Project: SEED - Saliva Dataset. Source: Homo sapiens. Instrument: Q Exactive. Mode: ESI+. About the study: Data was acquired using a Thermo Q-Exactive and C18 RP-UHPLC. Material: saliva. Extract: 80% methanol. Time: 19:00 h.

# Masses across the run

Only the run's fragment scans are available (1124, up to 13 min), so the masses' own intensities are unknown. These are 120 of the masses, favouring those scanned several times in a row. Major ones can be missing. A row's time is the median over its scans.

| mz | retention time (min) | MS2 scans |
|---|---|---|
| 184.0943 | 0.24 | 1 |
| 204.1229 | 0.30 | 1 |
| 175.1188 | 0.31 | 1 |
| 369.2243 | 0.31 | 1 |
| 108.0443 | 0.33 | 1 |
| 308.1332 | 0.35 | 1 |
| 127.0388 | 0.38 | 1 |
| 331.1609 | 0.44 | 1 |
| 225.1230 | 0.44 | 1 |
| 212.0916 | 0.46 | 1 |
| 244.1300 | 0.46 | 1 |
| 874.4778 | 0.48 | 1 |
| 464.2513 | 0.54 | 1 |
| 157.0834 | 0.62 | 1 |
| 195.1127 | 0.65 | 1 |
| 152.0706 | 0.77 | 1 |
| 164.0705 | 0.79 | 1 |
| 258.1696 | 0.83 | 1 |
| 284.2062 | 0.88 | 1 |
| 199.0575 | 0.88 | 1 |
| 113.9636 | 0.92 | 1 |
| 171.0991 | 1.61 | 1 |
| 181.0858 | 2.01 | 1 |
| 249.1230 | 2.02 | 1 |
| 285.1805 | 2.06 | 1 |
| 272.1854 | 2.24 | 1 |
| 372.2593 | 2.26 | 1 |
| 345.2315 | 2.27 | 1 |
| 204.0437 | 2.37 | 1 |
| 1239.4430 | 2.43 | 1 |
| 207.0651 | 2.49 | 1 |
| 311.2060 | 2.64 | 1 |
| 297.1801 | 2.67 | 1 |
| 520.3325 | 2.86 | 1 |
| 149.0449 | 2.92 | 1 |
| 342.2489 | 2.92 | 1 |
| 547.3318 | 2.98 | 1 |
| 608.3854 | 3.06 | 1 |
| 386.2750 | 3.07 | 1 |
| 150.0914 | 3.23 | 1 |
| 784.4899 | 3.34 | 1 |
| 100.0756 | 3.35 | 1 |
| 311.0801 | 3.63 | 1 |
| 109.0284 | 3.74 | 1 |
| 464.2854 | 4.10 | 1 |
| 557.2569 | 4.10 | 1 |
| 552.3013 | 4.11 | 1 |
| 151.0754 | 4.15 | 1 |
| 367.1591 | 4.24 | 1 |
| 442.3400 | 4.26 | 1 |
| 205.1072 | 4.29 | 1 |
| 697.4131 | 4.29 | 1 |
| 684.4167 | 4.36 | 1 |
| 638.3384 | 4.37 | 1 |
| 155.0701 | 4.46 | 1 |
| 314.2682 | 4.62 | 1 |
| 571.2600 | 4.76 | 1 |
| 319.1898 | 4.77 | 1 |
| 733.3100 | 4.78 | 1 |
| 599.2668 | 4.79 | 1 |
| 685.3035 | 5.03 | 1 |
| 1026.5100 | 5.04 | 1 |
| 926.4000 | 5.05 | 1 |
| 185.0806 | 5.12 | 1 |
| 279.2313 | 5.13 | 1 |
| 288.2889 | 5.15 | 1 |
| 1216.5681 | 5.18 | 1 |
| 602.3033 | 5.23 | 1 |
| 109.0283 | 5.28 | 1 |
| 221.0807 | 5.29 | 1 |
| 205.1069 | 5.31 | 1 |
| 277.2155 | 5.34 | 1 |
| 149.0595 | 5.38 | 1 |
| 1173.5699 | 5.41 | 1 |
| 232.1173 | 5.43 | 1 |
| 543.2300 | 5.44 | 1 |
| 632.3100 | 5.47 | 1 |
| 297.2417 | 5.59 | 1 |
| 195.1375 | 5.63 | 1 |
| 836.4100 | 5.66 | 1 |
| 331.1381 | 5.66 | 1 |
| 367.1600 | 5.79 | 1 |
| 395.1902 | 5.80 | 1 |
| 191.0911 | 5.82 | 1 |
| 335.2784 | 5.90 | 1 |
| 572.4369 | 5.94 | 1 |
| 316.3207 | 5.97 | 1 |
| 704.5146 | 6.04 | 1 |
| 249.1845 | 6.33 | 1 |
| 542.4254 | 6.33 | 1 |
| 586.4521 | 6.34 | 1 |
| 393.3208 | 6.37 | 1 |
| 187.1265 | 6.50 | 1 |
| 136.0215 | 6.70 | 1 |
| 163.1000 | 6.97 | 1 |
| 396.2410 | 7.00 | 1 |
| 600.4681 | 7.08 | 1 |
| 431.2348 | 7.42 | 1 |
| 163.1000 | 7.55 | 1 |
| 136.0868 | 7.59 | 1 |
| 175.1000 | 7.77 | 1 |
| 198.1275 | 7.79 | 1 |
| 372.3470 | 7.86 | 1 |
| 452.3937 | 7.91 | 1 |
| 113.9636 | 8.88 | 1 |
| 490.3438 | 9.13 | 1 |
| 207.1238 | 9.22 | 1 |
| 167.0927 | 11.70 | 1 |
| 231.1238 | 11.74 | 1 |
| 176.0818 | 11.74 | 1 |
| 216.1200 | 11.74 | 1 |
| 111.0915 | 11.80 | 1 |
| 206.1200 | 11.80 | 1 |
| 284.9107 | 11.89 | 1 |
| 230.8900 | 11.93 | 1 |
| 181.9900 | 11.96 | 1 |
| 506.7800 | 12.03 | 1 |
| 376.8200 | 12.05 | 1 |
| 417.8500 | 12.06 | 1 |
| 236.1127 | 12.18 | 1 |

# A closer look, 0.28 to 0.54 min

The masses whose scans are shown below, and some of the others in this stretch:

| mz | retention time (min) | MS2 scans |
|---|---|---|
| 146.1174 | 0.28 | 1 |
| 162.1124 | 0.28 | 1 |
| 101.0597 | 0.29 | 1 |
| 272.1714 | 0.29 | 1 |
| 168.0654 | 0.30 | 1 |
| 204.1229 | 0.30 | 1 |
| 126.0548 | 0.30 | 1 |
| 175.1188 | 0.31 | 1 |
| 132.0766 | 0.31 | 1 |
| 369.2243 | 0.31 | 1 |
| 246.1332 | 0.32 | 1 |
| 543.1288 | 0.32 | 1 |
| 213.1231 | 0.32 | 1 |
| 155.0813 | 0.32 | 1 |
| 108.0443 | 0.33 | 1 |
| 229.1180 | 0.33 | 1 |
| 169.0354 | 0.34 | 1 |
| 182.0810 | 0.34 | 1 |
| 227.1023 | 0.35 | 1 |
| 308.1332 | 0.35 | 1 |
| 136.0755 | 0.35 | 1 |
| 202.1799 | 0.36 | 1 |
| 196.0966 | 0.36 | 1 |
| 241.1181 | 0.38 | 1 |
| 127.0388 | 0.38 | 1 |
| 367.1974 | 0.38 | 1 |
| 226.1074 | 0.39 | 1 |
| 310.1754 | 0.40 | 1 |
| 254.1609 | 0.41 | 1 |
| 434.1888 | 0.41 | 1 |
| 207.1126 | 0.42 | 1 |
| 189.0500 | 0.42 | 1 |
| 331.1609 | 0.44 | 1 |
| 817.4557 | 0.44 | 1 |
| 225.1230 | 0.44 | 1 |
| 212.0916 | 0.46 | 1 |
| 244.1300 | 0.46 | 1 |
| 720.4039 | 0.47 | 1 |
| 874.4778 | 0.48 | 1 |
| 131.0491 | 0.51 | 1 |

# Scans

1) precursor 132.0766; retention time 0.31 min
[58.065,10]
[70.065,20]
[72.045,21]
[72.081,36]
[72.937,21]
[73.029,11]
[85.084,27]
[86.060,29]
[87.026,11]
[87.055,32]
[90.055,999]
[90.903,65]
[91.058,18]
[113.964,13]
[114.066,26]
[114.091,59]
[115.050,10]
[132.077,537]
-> [M+H]+ of C4H9N3O2, probably Creatine, CN(CC(=O)O)C(=N)N. Likely class: Carboxylic acids and derivatives.
Candidates for C4H9N3O2 [M+H]+, with the chance of each:
  Creatine, CN(CC(=O)O)C(=N)N, p=0.83
  none of these, p=0.17
Peaks:
  90.055: C3H8NO2+
  132.077: precursor

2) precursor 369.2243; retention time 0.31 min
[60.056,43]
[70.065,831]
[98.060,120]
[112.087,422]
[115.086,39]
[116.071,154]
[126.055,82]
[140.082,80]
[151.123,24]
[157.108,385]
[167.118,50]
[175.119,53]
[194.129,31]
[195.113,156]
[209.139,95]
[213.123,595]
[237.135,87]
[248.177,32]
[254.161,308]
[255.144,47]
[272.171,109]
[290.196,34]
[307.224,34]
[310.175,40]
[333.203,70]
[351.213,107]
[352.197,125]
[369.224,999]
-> [M+H]+ of C16H28N6O4; probably H-arg-pro-pro-oh sulfate salt, NC(N)=NCCCC(N)C(=O)N1CCCC1C(=O)N1CCCC1C(=O)O or a near isomer. Likely class: Polypeptides.
Peaks:
  70.065: C4H8N+
  98.060: C5H8NO+
  112.087: C5H10N3+
  115.086: C5H11N2O+
  116.071: C5H10NO2+
  126.055: C6H8NO2+
  140.082: C6H10N3O+
  157.108: C6H13N4O+
  167.118: C9H15N2O+
  175.119: C6H15N4O2+
  195.113: C10H15N2O2+
  209.139: C10H17N4O+
  213.123: C10H17N2O3+
  237.135: C11H17N4O2+
  254.161: C11H20N5O2+
  272.171: C11H22N5O3+
  307.224: C15H27N6O+
  310.175: C15H24N3O4+
  333.203: C16H25N6O2+
  351.213: C16H27N6O3+
  352.197: C16H26N5O4+
  369.224: precursor

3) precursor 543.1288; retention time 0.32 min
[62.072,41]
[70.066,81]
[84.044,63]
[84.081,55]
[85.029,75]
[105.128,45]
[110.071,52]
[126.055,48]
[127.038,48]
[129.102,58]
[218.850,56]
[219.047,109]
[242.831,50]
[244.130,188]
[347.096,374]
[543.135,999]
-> By mass alone: 129.102 C6H13N2O+, 110.071 C5H8N3+, 85.029 C4H5O2+, 84.081 C5H10N+, 84.044 C4H6NO+, 70.066 C4H8N+. Possible markers: 84.044 (glutamate or glutamine fragment), 70.066 (proline immonium).

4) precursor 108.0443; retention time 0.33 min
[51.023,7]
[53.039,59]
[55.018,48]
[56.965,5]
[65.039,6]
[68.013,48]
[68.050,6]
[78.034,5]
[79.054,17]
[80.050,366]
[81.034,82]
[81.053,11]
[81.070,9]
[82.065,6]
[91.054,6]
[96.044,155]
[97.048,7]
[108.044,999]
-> Level 3: related to the [M+H-H2O]+ ion of 3-hydroxybenzyl alcohol, OCc1cccc(O)c1, with +N -CH (+0.9952 Da). Ion formula C6H6NO+. The link is tentative.
Peaks:
  51.023: C4H3+
  53.039: C4H5+
  55.018: C3H3O+
  78.034: C5H4N+
  80.050: C5H6N+
  81.034: C5H5O+
  108.044: precursor

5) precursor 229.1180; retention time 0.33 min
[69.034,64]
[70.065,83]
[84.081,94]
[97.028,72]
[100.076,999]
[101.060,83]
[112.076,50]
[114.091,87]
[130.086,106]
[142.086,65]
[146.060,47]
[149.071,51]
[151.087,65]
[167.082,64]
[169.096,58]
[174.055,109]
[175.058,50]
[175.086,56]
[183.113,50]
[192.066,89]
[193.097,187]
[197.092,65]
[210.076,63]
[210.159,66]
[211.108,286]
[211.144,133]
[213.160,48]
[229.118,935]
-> Composition C10H17N2O4+; not identified further.
Peaks:
  69.034: C4H5O+
  70.065: C4H8N+
  84.081: C5H10N+
  97.028: C5H5O2+
  100.076: C5H10NO+
  101.060: C5H9O2+
  112.076: C6H10NO+
  114.091: C6H12NO+
  130.086: C6H12NO2+
  142.086: C7H12NO2+
  146.060: C9H8NO+
  149.071: C8H9N2O+
  151.087: C8H11N2O+
  167.082: C8H11N2O2+
  169.096: C8H13N2O2+
  175.086: C10H11N2O+
  183.113: C9H15N2O2+
  193.097: C10H13N2O2+
  197.092: C9H13N2O3+
  211.108: C10H15N2O3+
  229.118: precursor

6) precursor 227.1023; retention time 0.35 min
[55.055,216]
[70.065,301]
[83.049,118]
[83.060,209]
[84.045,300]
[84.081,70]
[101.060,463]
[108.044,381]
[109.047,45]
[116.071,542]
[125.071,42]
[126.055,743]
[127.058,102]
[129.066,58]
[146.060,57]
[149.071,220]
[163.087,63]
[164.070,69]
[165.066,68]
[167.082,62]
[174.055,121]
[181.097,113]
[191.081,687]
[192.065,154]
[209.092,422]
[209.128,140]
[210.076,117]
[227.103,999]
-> Composition C10H15N2O4+; not identified further.
Candidates for C10H14N2O4 [M+H]+, with the chance of each:
  O=C(O)CCC1C=NC(CCC(=O)O)C=N1, p=0.31
  Cyclo(Pro-Glu), O=C(O)CCC1NC(=O)C2CCCN2C1=O, p=0.08
  none of these, p=0.61
Peaks:
  55.055: C4H7+
  70.065: C4H8N+
  83.049: C5H7O+
  83.060: C4H7N2+
  84.045: C4H6NO+
  84.081: C5H10N+
  101.060: C5H9O2+
  108.044: C6H6NO+
  116.071: C5H10NO2+
  125.071: C6H9N2O+
  126.055: C6H8NO2+
  129.066: C5H9N2O2+
  146.060: C9H8NO+
  149.071: C8H9N2O+
  163.087: C9H11N2O+
  164.070: C9H10NO2+
  165.066: C8H9N2O2+
  167.082: C8H11N2O2+
  174.055: C10H8NO2+
  181.097: C9H13N2O2+
  191.081: C10H11N2O2+
  192.065: C10H10NO3+
  209.092: C10H13N2O3+
  210.076: C10H12NO4+
  227.103: precursor

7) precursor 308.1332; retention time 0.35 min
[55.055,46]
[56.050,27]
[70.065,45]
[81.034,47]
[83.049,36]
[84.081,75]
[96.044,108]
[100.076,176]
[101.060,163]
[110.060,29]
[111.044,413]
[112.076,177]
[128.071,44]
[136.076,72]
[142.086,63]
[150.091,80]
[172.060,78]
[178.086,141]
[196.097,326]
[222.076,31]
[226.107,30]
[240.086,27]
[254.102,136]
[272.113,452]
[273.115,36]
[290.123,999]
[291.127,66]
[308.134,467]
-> C12H22NO8+; most likely C12H21NO8 as [M+H]+. No structure assigned. Likely class: Carboxylic acids and derivatives. This scan alone may not settle the call.
Peaks:
  55.055: C4H7+
  70.065: C4H8N+
  81.034: C5H5O+
  84.081: C5H10N+
  96.044: C5H6NO+
  100.076: C5H10NO+
  101.060: C5H9O2+
  111.044: C6H7O2+
  112.076: C6H10NO+
  128.071: C6H10NO2+
  136.076: C8H10NO+
  142.086: C7H12NO2+
  150.091: C9H12NO+
  172.060: C7H10NO4+
  178.086: C10H12NO2+
  196.097: C10H14NO3+
  254.102: C12H16NO5+
  272.113: C12H18NO6+
  290.123: C12H20NO7+
  308.134: precursor

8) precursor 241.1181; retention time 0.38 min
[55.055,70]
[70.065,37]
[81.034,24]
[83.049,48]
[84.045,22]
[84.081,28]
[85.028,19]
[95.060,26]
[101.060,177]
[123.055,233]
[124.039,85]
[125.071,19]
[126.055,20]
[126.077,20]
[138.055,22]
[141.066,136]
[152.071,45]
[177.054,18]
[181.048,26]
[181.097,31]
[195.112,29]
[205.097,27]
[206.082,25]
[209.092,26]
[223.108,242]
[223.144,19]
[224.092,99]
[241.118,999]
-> Composition C11H17N2O4+; not identified further.
Peaks:
  55.055: C4H7+
  70.065: C4H8N+
  81.034: C5H5O+
  83.049: C5H7O+
  84.045: C4H6NO+
  84.081: C5H10N+
  85.028: C4H5O2+
  95.060: C5H7N2+
  101.060: C5H9O2+
  123.055: C6H7N2O+
  124.039: C6H6NO2+
  125.071: C6H9N2O+
  126.055: C6H8NO2+
  138.055: C7H8NO2+
  141.066: C6H9N2O2+
  152.071: C8H10NO2+
  177.054: C10H9O3+
  181.097: C9H13N2O2+
  195.112: C10H15N2O2+
  205.097: C11H13N2O2+
  206.082: C11H12NO3+
  209.092: C10H13N2O3+
  223.108: C11H15N2O3+
  224.092: C11H14NO4+
  241.118: precursor

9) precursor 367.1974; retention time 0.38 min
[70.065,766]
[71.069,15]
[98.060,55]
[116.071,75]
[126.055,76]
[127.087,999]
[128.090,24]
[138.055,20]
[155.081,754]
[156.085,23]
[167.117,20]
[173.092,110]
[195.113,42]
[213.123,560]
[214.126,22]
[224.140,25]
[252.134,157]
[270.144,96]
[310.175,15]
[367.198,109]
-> [M+H]+ of C17H26N4O5; a weak lead is NCC(=O)N1CCCC1C(=O)N1CCCC1C(=O)N1CCCC1C(=O)O or something close to it. Likely class: Polypeptides.
Peaks:
  70.065: C4H8N+
  98.060: C5H8NO+
  116.071: C5H10NO2+
  126.055: C6H8NO2+
  127.087: C6H11N2O+
  155.081: C7H11N2O2+
  173.092: C7H13N2O3+
  195.113: C10H15N2O2+
  213.123: C10H17N2O3+
  252.134: C12H18N3O3+
  270.144: C12H20N3O4+
  367.198: precursor

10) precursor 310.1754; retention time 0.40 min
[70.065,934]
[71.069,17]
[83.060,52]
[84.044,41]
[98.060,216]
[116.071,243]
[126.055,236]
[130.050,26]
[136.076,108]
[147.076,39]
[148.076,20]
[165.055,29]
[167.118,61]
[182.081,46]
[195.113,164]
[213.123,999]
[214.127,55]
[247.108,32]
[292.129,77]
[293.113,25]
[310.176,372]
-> [M+H]+ of C15H23N3O4; probably Pro-Pro-Pro, O=C(O)C1CCCN1C(=O)C1CCCN1C(=O)C1CCCN1 or a near isomer. Likely class: Polypeptides.
Peaks:
  70.065: C4H8N+
  83.060: C4H7N2+
  84.044: C4H6NO+
  98.060: C5H8NO+
  116.071: C5H10NO2+
  126.055: C6H8NO2+
  136.076: C8H10NO+
  167.118: C9H15N2O+
  182.081: C9H12NO3+
  195.113: C10H15N2O2+
  213.123: C10H17N2O3+
  310.176: precursor

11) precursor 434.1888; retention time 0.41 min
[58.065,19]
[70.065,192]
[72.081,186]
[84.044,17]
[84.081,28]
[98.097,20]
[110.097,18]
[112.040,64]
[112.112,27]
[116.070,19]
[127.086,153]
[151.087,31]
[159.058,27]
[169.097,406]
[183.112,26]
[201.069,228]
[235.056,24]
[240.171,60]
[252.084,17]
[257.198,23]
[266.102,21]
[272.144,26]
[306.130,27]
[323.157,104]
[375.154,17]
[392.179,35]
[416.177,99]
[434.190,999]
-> C17H32N5O4S2+; most likely C17H31N5O4S2 as [M+H]+. No structure assigned. Likely class: Carboxylic acids and derivatives.
Peaks:
  58.065: C3H8N+
  70.065: C4H8N+
  72.081: C4H10N+
  84.044: C4H6NO+
  84.081: C5H10N+
  98.097: C6H12N+
  110.097: C7H12N+
  112.040: C5H6NO2+
  112.112: C7H14N+
  116.070: C5H10NO2+
  127.086: C6H11N2O+
  151.087: C8H11N2O+
  159.058: C6H11N2OS+
  169.097: C8H13N2O2+
  183.112: C9H15N2O2+
  201.069: C8H13N2O2S+
  235.056: C8H15N2O2S2+
  240.171: C12H22N3O2+
  257.198: C12H25N4O2+
  306.130: C12H24N3O2S2+
  323.157: C12H27N4O2S2+
  392.179: C15H30N5O3S2+
  416.177: C17H30N5O3S2+
  434.190: precursor

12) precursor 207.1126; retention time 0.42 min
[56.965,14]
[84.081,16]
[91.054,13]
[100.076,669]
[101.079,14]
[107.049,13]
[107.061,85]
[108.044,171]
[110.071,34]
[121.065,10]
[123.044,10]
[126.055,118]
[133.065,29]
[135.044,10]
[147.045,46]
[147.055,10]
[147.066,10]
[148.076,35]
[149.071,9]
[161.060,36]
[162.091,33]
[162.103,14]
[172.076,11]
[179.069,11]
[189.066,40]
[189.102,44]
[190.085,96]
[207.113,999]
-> Composition C11H15N2O2+; not identified further.
Peaks:
  100.076: C5H10NO+
  107.061: C6H7N2+
  108.044: C6H6NO+
  126.055: C6H8NO2+
  133.065: C9H9O+
  147.045: C9H7O2+
  148.076: C9H10NO+
  161.060: C10H9O2+
  162.091: C10H12NO+
  189.102: C11H13N2O+
  190.085: C11H12NO2+
  207.113: precursor

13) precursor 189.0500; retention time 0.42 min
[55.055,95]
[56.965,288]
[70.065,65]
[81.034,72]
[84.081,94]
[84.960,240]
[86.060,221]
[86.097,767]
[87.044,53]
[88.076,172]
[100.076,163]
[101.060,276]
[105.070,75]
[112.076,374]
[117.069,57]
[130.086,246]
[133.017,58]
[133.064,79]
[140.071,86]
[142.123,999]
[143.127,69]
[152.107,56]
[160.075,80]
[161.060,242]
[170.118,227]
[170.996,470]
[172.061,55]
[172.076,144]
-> By mass alone: 117.069 C9H9+, 87.044 C4H7O2+, 86.060 C4H8NO+.

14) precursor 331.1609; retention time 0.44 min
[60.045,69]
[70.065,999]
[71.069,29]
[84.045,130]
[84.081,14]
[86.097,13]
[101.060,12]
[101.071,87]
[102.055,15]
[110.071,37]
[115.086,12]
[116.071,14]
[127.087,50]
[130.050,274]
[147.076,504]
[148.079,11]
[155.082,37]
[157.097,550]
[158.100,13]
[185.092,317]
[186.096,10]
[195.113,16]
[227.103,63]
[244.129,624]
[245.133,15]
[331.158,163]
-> C13H23N4O6+; most likely C13H22N4O6 as [M+H]+. No structure assigned. Likely class: Polypeptides.
Candidates for C13H22N4O6 [M+H]+, with the chance of each:
  Ser-Pro-Gln, NC(=O)CCC(NC(=O)C1CCCN1C(=O)C(N)CO)C(=O)O, p=0.49
  none of these, p=0.51
Peaks:
  60.045: C2H6NO+
  70.065: C4H8N+
  84.045: C4H6NO+
  101.071: C4H9N2O+
  127.087: C6H11N2O+
  130.050: C5H8NO3+
  147.076: C5H11N2O3+
  157.097: C7H13N2O2+
  185.092: C8H13N2O3+
  227.103: C10H15N2O4+
  244.129: C10H18N3O4+
  331.158: precursor

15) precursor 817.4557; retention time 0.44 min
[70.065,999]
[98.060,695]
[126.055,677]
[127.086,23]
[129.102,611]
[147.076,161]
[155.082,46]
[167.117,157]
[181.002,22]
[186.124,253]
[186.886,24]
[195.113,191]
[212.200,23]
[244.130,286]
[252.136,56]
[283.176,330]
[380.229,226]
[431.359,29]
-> Best ion formula, uncertain: C38H61N10O10+. Likely class: Polypeptides.
Peaks:
  70.065: C4H8N+
  98.060: C5H8NO+
  126.055: C6H8NO2+
  129.102: C6H13N2O+
  147.076: C5H11N2O3+
  155.082: C7H11N2O2+
  167.117: C9H15N2O+
  186.124: C8H16N3O2+
  195.113: C10H15N2O2+

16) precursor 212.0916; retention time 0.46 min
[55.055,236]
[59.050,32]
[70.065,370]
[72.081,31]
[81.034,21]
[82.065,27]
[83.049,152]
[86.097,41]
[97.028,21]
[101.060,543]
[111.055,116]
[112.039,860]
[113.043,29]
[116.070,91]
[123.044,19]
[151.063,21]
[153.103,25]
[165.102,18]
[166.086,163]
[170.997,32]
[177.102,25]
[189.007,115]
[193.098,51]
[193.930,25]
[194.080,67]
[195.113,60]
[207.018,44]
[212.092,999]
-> C10H14NO4+; most likely C10H13NO4 as [M+H]+. No structure assigned.
Peaks:
  55.055: C4H7+
  70.065: C4H8N+
  83.049: C5H7O+
  101.060: C5H9O2+
  112.039: C5H6NO2+
  116.070: C5H10NO2+
  166.086: C9H12NO2+
  212.092: precursor

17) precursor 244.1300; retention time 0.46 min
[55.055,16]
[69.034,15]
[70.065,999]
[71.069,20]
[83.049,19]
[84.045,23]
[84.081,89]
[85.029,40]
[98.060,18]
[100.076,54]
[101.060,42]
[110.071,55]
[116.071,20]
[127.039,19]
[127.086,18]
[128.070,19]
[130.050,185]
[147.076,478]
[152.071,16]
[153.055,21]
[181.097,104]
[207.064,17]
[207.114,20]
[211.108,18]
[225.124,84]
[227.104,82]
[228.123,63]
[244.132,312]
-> [M+H]+ of C10H17N3O4; probably Pro-Gln, NC(=O)CCC(NC(=O)C1CCCN1)C(=O)O or a near isomer. Likely class: Carboxylic acids and derivatives.
Peaks:
  70.065: C4H8N+
  84.081: C5H10N+
  100.076: C5H10NO+
  101.060: C5H9O2+
  110.071: C5H8N3+
  130.050: C5H8NO3+
  147.076: C5H11N2O3+
  181.097: C9H13N2O2+
  244.132: precursor

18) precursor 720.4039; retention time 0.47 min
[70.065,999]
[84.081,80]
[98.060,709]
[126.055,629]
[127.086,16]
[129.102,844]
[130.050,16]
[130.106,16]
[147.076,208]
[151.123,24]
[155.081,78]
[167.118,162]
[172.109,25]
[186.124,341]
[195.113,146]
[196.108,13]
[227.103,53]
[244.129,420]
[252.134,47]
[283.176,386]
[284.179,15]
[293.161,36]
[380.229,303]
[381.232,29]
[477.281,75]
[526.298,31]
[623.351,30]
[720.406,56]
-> C33H54N9O9+; most likely C33H53N9O9 as [M+H]+. No structure assigned. Likely class: Polypeptides.
Candidates for C33H53N9O9 [M+H]+, with the chance of each:
  NCCCCC(NC(=O)CNC(=O)C1CCCN1C(=O)C1CCCN1C(=O)C1CCCN1)C(=O)N1CCCC1C(=O)NC(CCC(N)=O)C(=O)O (in silico), p=0.19
  none of these, p=0.81
Peaks:
  70.065: C4H8N+
  84.081: C5H10N+
  98.060: C5H8NO+
  126.055: C6H8NO2+
  129.102: C6H13N2O+
  147.076: C5H11N2O3+
  155.081: C7H11N2O2+
  167.118: C9H15N2O+
  186.124: C8H16N3O2+
  195.113: C10H15N2O2+
  227.103: C10H15N2O4+
  244.129: C10H18N3O4+
  252.134: C12H18N3O3+
  720.406: precursor

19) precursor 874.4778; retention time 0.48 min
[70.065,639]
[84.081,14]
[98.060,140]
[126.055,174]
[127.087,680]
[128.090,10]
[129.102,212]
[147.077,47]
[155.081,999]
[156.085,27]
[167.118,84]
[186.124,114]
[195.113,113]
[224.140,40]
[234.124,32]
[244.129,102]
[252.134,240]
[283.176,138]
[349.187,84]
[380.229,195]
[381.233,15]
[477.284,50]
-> C40H64N11O11+; most likely C40H63N11O11 as [M+H]+. No structure assigned. Likely class: Polypeptides.
Candidates for C40H63N11O11 [M+H]+, with the chance of each:
  NCCCCC(NC(=O)CNC(=O)C1CCCN1C(=O)C1CCCN1C(=O)C1CCCN1C(=O)C1CCCN1C(=O)CN)C(=O)N1CCCC1C(=O)NC(CCC(N)=O)C(=O)O (in silico), p=0.14
  none of these, p=0.86
Peaks:
  70.065: C4H8N+
  98.060: C5H8NO+
  126.055: C6H8NO2+
  127.087: C6H11N2O+
  129.102: C6H13N2O+
  147.077: C5H11N2O3+
  155.081: C7H11N2O2+
  167.118: C9H15N2O+
  186.124: C8H16N3O2+
  195.113: C10H15N2O2+
  244.129: C10H18N3O4+
  252.134: C12H18N3O3+
  283.176: C13H23N4O3+

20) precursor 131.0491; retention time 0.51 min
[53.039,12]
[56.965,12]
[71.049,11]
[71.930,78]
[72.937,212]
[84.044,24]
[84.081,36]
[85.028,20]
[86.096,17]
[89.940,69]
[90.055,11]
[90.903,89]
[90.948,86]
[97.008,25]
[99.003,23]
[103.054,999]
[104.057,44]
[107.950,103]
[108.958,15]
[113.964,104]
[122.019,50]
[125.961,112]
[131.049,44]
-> Composition C9H7O+; not identified further.
Candidates for C9H8O2 [M+H-H2O]+, with the chance of each:
  Cinnamic acid, O=C(O)C=Cc1ccccc1, p=0.14
  none of these, p=0.86
Peaks:
  103.054: C8H7+
  131.049: precursor

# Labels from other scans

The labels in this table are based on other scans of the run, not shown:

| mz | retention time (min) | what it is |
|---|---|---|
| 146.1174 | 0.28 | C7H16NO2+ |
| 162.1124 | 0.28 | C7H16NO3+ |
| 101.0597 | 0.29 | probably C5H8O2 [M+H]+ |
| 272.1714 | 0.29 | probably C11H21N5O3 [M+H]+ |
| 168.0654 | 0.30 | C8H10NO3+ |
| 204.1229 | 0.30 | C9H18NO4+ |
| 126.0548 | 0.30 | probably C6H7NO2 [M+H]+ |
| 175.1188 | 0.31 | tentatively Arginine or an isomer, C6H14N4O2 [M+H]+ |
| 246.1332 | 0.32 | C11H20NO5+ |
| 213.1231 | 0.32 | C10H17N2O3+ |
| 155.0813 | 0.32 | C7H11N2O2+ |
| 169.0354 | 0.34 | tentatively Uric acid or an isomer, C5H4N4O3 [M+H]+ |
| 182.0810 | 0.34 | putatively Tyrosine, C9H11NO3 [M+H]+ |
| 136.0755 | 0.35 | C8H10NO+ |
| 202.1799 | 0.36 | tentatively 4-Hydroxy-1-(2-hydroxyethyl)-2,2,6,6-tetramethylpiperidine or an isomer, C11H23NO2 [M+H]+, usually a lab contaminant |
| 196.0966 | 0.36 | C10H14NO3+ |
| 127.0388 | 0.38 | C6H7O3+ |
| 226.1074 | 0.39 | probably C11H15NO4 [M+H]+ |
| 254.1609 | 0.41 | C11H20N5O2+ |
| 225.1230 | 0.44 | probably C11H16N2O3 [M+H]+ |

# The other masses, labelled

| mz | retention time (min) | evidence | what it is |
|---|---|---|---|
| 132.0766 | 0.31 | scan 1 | likely Creatine, C4H9N3O2 [M+H]+ |
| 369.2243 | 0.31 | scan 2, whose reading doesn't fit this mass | unknown |
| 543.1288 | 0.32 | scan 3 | unknown |
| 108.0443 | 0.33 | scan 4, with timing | probably [M+H-H2O]+ of the molecule that gives 126.0548 (C6H7NO2) |
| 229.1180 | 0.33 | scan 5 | C10H17N2O4+ |
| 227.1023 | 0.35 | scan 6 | C10H15N2O4+ |
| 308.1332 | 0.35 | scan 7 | probably C12H21NO8 [M+H]+ |
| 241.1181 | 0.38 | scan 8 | C11H17N2O4+ |
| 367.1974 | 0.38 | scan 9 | tentatively NCC(=O)N1CCCC1C(=O)N1CCCC1C(=O)N1CCCC1C(=O)O or an isomer, C17H26N4O5 [M+H]+ |
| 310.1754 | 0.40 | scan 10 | likely Pro-Pro-Pro or an isomer, C15H23N3O4 [M+H]+ |
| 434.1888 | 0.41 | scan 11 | probably C17H31N5O4S2 [M+H]+ |
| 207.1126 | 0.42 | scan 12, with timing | probably [M+H-H2O]+ of the molecule that gives 225.1230 (C11H16N2O3) |
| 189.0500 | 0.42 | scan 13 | unknown |
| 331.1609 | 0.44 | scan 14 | probably C13H22N4O6 [M+H]+ |
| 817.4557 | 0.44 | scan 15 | tentatively C38H61N10O10+ |
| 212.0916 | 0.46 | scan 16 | probably C10H13NO4 [M+H]+ |
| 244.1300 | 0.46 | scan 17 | likely Pro-Gln or an isomer, C10H17N3O4 [M+H]+ |
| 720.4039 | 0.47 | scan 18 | probably C33H53N9O9 [M+H]+ |
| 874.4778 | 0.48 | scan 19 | probably C40H63N11O11 [M+H]+ |
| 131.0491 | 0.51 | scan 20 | C9H7O+ |

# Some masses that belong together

- At 0.30 min, 2 masses probably come from one molecule, C6H7NO2: 126.0548 [M+H]+ and 108.0443 [M+H-H2O]+.
- At 0.44 min, 2 masses probably come from one molecule, C11H16N2O3: 225.1230 [M+H]+ and 207.1126 [M+H-H2O]+.